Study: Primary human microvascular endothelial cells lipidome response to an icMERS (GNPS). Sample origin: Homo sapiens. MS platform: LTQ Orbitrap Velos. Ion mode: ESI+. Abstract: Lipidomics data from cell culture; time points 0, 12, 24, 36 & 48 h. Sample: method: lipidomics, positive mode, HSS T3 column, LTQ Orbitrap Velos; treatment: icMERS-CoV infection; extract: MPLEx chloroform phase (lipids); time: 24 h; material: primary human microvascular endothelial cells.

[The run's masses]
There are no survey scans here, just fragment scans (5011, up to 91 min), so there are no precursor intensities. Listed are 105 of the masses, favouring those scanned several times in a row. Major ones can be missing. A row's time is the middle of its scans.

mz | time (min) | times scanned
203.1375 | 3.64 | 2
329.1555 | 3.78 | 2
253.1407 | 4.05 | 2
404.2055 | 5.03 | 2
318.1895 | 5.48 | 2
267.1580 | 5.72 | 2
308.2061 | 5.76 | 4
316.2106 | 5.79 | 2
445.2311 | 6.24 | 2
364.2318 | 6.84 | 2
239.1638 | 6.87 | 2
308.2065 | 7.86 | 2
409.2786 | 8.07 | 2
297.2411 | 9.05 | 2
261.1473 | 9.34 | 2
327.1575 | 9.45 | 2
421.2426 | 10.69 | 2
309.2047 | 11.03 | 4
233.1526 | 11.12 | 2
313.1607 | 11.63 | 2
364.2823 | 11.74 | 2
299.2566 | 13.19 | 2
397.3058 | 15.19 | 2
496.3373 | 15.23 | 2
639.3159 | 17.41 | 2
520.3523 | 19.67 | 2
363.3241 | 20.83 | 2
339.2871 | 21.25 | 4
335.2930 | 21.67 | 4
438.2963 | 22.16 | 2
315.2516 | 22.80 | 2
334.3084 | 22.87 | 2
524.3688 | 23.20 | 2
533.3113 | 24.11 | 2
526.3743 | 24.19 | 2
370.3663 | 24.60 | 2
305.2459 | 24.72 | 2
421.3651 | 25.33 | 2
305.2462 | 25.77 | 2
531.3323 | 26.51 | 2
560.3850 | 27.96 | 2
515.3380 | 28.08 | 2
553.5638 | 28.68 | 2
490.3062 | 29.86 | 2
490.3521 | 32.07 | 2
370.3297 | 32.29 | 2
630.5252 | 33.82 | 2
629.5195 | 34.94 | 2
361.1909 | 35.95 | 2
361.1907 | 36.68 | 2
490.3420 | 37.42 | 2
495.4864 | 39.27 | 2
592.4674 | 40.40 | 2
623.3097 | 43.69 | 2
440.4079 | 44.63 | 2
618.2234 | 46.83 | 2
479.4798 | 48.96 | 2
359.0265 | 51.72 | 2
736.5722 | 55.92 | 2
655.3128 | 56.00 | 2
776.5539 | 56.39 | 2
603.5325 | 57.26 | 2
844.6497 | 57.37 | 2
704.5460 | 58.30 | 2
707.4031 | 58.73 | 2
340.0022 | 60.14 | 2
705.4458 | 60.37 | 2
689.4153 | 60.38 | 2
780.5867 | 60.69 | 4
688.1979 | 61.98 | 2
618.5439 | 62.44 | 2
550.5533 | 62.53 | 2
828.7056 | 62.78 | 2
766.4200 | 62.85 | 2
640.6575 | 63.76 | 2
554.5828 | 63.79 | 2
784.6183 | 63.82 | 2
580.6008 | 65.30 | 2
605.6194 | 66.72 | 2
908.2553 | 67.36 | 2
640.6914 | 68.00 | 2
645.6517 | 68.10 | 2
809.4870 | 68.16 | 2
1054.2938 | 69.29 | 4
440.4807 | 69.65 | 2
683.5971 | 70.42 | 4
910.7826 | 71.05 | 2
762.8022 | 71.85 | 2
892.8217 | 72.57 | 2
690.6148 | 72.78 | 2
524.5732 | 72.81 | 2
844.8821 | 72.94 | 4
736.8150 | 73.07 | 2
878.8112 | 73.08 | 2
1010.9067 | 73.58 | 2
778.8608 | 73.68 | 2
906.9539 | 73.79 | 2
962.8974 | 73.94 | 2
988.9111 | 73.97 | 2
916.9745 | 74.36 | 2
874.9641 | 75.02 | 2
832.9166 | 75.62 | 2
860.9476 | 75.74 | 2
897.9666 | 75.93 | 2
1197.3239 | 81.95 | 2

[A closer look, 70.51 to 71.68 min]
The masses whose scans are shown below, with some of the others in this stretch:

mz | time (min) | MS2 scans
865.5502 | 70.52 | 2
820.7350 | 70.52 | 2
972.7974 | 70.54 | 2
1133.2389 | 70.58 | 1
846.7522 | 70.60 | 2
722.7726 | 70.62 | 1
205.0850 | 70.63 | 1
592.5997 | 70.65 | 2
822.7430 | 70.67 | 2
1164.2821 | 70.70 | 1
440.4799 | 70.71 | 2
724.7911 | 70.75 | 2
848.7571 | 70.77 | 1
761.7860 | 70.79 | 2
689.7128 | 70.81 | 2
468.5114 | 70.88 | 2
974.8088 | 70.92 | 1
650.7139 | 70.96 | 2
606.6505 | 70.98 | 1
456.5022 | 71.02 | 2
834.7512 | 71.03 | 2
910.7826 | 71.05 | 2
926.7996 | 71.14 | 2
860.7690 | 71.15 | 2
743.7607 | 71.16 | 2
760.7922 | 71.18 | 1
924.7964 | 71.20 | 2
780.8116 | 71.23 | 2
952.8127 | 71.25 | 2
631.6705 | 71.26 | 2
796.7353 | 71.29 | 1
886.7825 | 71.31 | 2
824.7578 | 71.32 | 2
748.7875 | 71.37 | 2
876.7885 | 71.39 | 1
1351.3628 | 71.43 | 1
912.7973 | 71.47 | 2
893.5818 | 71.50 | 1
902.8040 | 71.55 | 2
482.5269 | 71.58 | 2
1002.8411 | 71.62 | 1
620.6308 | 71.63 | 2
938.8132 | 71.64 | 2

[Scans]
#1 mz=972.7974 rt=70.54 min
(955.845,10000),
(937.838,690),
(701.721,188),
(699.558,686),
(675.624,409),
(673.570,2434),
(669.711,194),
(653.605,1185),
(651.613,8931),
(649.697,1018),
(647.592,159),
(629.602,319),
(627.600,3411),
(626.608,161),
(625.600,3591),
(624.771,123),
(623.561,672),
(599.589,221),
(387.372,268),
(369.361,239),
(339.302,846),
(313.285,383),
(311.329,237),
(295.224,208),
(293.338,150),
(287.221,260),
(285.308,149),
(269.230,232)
Ion formula probably C63H106NO6+.

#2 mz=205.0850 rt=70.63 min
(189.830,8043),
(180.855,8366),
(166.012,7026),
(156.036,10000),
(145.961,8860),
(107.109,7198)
Ion formula probably C12H13O3+.

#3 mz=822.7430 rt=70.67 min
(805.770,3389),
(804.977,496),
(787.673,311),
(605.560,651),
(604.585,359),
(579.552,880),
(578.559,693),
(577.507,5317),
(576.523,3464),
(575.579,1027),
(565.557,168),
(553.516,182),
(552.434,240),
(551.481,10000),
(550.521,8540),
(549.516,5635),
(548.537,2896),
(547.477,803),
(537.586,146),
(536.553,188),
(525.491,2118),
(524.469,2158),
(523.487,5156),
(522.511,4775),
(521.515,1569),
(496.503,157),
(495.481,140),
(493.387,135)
Ion formula probably C51H98NO6+. The selected precursor is its M+2 isotope peak.

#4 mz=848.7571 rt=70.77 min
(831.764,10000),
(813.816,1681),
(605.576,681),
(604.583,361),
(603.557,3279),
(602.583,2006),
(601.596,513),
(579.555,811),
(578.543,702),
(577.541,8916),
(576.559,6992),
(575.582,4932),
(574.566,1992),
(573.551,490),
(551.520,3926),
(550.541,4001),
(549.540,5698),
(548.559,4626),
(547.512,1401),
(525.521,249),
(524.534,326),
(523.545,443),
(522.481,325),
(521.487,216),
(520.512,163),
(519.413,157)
Ion formula probably C53H100NO6+. The selected precursor is its M+2 isotope peak.

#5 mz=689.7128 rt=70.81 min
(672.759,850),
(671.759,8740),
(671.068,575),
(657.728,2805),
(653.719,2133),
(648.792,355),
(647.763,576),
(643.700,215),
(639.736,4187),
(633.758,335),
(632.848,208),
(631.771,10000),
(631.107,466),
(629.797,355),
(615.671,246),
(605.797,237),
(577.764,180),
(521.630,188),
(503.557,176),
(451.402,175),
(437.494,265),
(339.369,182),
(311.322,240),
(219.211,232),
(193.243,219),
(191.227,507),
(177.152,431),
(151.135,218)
Reads as inorganic or metal-containing ion.

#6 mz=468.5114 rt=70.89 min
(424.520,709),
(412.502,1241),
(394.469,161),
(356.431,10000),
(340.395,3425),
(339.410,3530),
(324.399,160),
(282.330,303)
Composition C31H66NO+; not identified further. This scan alone may not settle the call.

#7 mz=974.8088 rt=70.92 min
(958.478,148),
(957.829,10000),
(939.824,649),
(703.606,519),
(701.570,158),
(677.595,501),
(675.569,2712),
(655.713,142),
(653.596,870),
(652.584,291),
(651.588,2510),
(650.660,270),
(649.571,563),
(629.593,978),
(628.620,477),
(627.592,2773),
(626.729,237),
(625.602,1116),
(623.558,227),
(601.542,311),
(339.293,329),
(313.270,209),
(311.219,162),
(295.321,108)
Ion formula probably C63H108NO6+. This scan alone may not settle the call. Some main peaks are unassigned, so the spectrum may be mixed.

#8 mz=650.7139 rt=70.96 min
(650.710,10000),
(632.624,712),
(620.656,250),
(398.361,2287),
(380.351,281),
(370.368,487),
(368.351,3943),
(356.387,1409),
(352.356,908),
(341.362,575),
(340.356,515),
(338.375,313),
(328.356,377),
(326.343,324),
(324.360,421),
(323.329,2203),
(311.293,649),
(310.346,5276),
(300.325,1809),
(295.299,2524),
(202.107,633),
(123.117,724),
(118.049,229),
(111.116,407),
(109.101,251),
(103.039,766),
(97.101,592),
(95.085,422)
Ion formula probably C44H92NO+. This scan alone may not settle the call.
Fragment ions: 95.085 = C7H11+; 97.101 = C7H13+; 109.101 = C8H13+; 111.116 = C8H15+; 123.117 = C9H15+; 295.299 = C20H39O+; 300.325 = C19H42NO+; 310.346 = C21H44N+; 323.329 = C22H43O+; 324.360 = C22H46N+; 328.356 = C21H46NO+; 340.356 = C22H46NO+; 356.387 = C23H50NO+; 650.710 = precursor

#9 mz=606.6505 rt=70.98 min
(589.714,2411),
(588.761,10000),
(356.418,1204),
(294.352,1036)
Reads as inorganic or metal-containing ion. This scan alone may not settle the call.

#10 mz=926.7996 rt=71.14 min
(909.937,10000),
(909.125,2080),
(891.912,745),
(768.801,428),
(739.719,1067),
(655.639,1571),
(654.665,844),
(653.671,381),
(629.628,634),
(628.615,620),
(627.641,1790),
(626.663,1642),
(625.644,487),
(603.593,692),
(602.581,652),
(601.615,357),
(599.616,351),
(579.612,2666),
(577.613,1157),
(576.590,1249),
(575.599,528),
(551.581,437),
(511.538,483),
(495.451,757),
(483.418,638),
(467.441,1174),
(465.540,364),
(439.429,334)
Ion formula probably C59H106NO6+. The selected precursor is its M+2 isotope peak.

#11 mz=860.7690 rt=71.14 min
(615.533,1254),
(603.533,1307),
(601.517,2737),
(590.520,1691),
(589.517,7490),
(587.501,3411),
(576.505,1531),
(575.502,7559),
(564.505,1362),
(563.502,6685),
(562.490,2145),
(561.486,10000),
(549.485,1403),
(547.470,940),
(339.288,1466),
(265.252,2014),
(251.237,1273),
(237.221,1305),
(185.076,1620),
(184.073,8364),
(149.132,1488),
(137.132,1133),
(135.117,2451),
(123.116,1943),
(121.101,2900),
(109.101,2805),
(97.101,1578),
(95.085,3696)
Level 3: TG 51:3 | C54H98O6 | [M+NH4]+.
Fragment ions: 95.085 = C7H11+; 97.101 = C7H13+; 109.101 = C8H13+; 121.101 = C9H13+; 123.116 = C9H15+; 135.117 = C10H15+; 137.132 = C10H17+; 149.132 = C11H17+; 237.221 = C16H29O+; 251.237 = C17H31O+; 265.252 = C18H33O+; 339.288 = C21H39O3+; 547.470 = C35H63O4+; 549.485 = C35H65O4+; 561.486 = C36H65O4+; 563.502 = C36H67O4+; 575.502 = C37H67O4+; 587.501 = C38H67O4+; 589.517 = C38H69O4+; 601.517 = C39H69O4+; 603.533 = C39H71O4+; 615.533 = C40H71O4+

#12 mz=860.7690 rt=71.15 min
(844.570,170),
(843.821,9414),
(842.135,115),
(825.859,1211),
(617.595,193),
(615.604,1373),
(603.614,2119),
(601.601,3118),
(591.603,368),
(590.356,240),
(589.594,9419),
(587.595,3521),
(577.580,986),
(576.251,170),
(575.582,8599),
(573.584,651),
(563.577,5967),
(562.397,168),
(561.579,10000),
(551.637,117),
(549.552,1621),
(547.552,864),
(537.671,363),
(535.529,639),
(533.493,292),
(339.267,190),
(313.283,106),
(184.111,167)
Ion formula probably C54H102NO6+. This scan alone may not settle the call.

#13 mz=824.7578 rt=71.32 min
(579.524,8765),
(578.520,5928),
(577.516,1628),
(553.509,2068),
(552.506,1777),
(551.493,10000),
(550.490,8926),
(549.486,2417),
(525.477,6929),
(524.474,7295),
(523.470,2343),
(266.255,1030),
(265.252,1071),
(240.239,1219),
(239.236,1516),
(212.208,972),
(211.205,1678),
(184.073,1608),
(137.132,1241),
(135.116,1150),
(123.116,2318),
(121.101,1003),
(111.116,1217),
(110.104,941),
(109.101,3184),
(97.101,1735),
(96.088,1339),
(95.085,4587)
Ion formula probably C51H100NO6+. The selected precursor is its M+2 isotope peak.

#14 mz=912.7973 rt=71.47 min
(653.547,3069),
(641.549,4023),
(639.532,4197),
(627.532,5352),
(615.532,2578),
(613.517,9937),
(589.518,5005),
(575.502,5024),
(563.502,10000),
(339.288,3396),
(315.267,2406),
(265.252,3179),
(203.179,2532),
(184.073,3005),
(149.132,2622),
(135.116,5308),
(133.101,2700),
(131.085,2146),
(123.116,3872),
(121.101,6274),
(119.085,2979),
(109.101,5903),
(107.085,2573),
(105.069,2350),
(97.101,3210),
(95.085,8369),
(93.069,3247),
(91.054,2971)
[M+NH4]+ of TG 55:5, C58H102O6 (rule-based lipid annotation).
Fragment ions: 91.054 = C7H7+; 93.069 = C7H9+; 95.085 = C7H11+; 97.101 = C7H13+; 105.069 = C8H9+; 107.085 = C8H11+; 109.101 = C8H13+; 119.085 = C9H11+; 121.101 = C9H13+; 123.116 = C9H15+; 131.085 = C10H11+; 133.101 = C10H13+; 135.116 = C10H15+; 149.132 = C11H17+; 203.179 = C15H23+; 265.252 = C18H33O+; 315.267 = C22H35O+; 339.288 = C21H39O3+; 563.502 = C36H67O4+; 575.502 = C37H67O4+; 589.518 = C38H69O4+; 613.517 = C40H69O4+; 615.532 = C40H71O4+; 627.532 = C41H71O4+; 639.532 = C42H71O4+; 641.549 = C42H73O4+; 653.547 = C43H73O4+

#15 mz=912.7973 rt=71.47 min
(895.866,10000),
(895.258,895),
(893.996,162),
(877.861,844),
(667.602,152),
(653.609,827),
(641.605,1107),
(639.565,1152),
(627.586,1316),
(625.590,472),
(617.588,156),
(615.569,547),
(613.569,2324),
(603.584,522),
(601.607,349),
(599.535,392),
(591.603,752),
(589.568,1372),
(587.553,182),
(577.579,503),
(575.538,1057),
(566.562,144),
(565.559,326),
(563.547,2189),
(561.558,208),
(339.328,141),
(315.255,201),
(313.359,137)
Ion formula probably C58H106NO6+.

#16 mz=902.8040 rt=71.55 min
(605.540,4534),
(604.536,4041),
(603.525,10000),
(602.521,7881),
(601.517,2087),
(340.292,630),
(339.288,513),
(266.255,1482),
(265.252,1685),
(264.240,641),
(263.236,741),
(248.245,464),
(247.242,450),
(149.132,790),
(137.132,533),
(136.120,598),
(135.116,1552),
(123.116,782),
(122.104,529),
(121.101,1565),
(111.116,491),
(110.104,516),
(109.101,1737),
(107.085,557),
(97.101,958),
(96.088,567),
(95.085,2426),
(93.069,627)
Small ions: 149.132 C11H17+, 137.132 C10H17+, 135.116 C10H15+, 123.116 C9H15+, 121.101 C9H13+, 109.101 C8H13+, 107.085 C8H11+, 97.101 C7H13+, 95.085 C7H11+, 93.069 C7H9+. Formula: undetermined. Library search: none.

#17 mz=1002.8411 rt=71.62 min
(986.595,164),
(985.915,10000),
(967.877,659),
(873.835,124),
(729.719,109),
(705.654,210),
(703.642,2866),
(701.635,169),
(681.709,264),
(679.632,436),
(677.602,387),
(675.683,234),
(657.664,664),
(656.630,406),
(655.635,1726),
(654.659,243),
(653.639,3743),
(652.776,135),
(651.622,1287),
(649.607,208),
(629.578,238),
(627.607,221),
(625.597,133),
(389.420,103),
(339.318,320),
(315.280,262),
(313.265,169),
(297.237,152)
Ion formula probably C65H112NO6+. This scan alone may not settle the call. Some main peaks are unassigned, so the spectrum may be mixed.

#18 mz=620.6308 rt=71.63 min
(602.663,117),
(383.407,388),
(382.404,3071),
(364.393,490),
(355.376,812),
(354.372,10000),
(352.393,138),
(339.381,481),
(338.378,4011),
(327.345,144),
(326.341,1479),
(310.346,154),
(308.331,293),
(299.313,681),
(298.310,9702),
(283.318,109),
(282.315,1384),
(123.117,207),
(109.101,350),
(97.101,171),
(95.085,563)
Composition C41H82NO2+; not identified further.
Fragment ions: 95.085 = C7H11+; 282.315 = C19H40N+; 298.310 = C19H40NO+; 326.341 = C21H44NO+; 338.378 = C23H48N+; 354.372 = C23H48NO+; 364.393 = C25H50N+; 382.404 = C25H52NO+

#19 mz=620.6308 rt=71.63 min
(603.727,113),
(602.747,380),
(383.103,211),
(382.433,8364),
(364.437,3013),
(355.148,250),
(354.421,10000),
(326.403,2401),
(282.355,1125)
Composition C41H82NO2+; not identified further. This scan alone may not settle the call.

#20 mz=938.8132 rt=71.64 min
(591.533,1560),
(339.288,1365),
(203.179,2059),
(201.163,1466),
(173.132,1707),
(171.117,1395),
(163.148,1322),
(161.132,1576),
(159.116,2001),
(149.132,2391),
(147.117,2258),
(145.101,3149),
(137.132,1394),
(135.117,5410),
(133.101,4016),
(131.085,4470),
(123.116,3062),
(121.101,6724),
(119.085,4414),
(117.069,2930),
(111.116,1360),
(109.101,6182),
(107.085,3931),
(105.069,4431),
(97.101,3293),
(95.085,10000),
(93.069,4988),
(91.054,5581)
C60H108NO6+; most likely C60H104O6 as [M+NH4]+. No structure assigned. Class: Glycerolipids.
Fragment ions: 91.054 = C7H7+; 93.069 = C7H9+; 95.085 = C7H11+; 97.101 = C7H13+; 105.069 = C8H9+; 107.085 = C8H11+; 109.101 = C8H13+; 111.116 = C8H15+; 117.069 = C9H9+; 119.085 = C9H11+; 121.101 = C9H13+; 123.116 = C9H15+; 131.085 = C10H11+; 133.101 = C10H13+; 135.117 = C10H15+; 137.132 = C10H17+; 145.101 = C11H13+; 147.117 = C11H15+; 149.132 = C11H17+; 159.116 = C12H15+; 161.132 = C12H17+; 163.148 = C12H19+; 171.117 = C13H15+; 173.132 = C13H17+; 201.163 = C15H21+; 203.179 = C15H23+; 339.288 = C21H39O3+; 591.533 = C38H71O4+

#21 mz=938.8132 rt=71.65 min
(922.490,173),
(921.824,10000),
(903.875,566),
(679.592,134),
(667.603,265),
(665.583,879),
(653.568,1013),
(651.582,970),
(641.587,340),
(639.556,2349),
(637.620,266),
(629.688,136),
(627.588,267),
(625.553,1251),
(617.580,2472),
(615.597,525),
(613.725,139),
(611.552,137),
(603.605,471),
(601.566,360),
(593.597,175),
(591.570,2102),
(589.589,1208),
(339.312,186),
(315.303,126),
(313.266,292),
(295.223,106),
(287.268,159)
Ion formula probably C60H108NO6+.

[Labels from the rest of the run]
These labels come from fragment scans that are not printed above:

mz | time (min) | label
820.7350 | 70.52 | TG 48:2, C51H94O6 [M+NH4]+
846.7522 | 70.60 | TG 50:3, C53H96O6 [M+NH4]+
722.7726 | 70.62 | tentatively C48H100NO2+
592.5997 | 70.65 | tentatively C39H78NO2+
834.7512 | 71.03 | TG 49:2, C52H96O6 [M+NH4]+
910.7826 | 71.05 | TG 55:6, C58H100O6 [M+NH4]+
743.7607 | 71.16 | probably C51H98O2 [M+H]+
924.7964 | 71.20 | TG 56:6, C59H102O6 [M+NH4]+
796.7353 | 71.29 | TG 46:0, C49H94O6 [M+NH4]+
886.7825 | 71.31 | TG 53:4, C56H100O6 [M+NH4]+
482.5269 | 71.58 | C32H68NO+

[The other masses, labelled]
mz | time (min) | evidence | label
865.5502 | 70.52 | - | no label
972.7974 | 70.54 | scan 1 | tentatively C63H106NO6+
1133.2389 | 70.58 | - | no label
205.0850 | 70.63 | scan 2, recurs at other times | tentatively C12H13O3+ (perhaps background, or a peak's tail)
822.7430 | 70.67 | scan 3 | perhaps an isotope peak of C51H98NO6+
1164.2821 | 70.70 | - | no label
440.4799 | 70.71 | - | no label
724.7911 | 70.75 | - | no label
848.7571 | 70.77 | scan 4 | perhaps an isotope peak of C53H100NO6+
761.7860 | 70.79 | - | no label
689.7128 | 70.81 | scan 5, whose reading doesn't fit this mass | no label
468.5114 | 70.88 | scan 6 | probably C31H66NO+
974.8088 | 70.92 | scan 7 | tentatively C63H108NO6+ (the spectrum may be mixed)
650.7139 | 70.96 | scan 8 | tentatively C44H92NO+
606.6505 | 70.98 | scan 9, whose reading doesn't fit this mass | no label
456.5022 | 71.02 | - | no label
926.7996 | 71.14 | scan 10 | perhaps an isotope peak of C59H106NO6+
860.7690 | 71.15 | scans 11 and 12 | TG 51:3, C54H98O6 [M+NH4]+
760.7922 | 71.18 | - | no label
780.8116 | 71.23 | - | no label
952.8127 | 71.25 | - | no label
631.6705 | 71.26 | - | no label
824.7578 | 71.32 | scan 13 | perhaps an isotope peak of C51H100NO6+
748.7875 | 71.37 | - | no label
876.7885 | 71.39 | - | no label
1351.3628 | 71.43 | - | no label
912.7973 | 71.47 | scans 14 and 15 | TG 55:5, C58H102O6 [M+NH4]+
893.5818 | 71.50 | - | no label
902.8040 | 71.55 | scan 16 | no label
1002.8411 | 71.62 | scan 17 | tentatively C65H112NO6+ (the spectrum may be mixed)
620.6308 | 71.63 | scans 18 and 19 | C41H82NO2+
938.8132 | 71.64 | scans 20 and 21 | probably C60H104O6 [M+NH4]+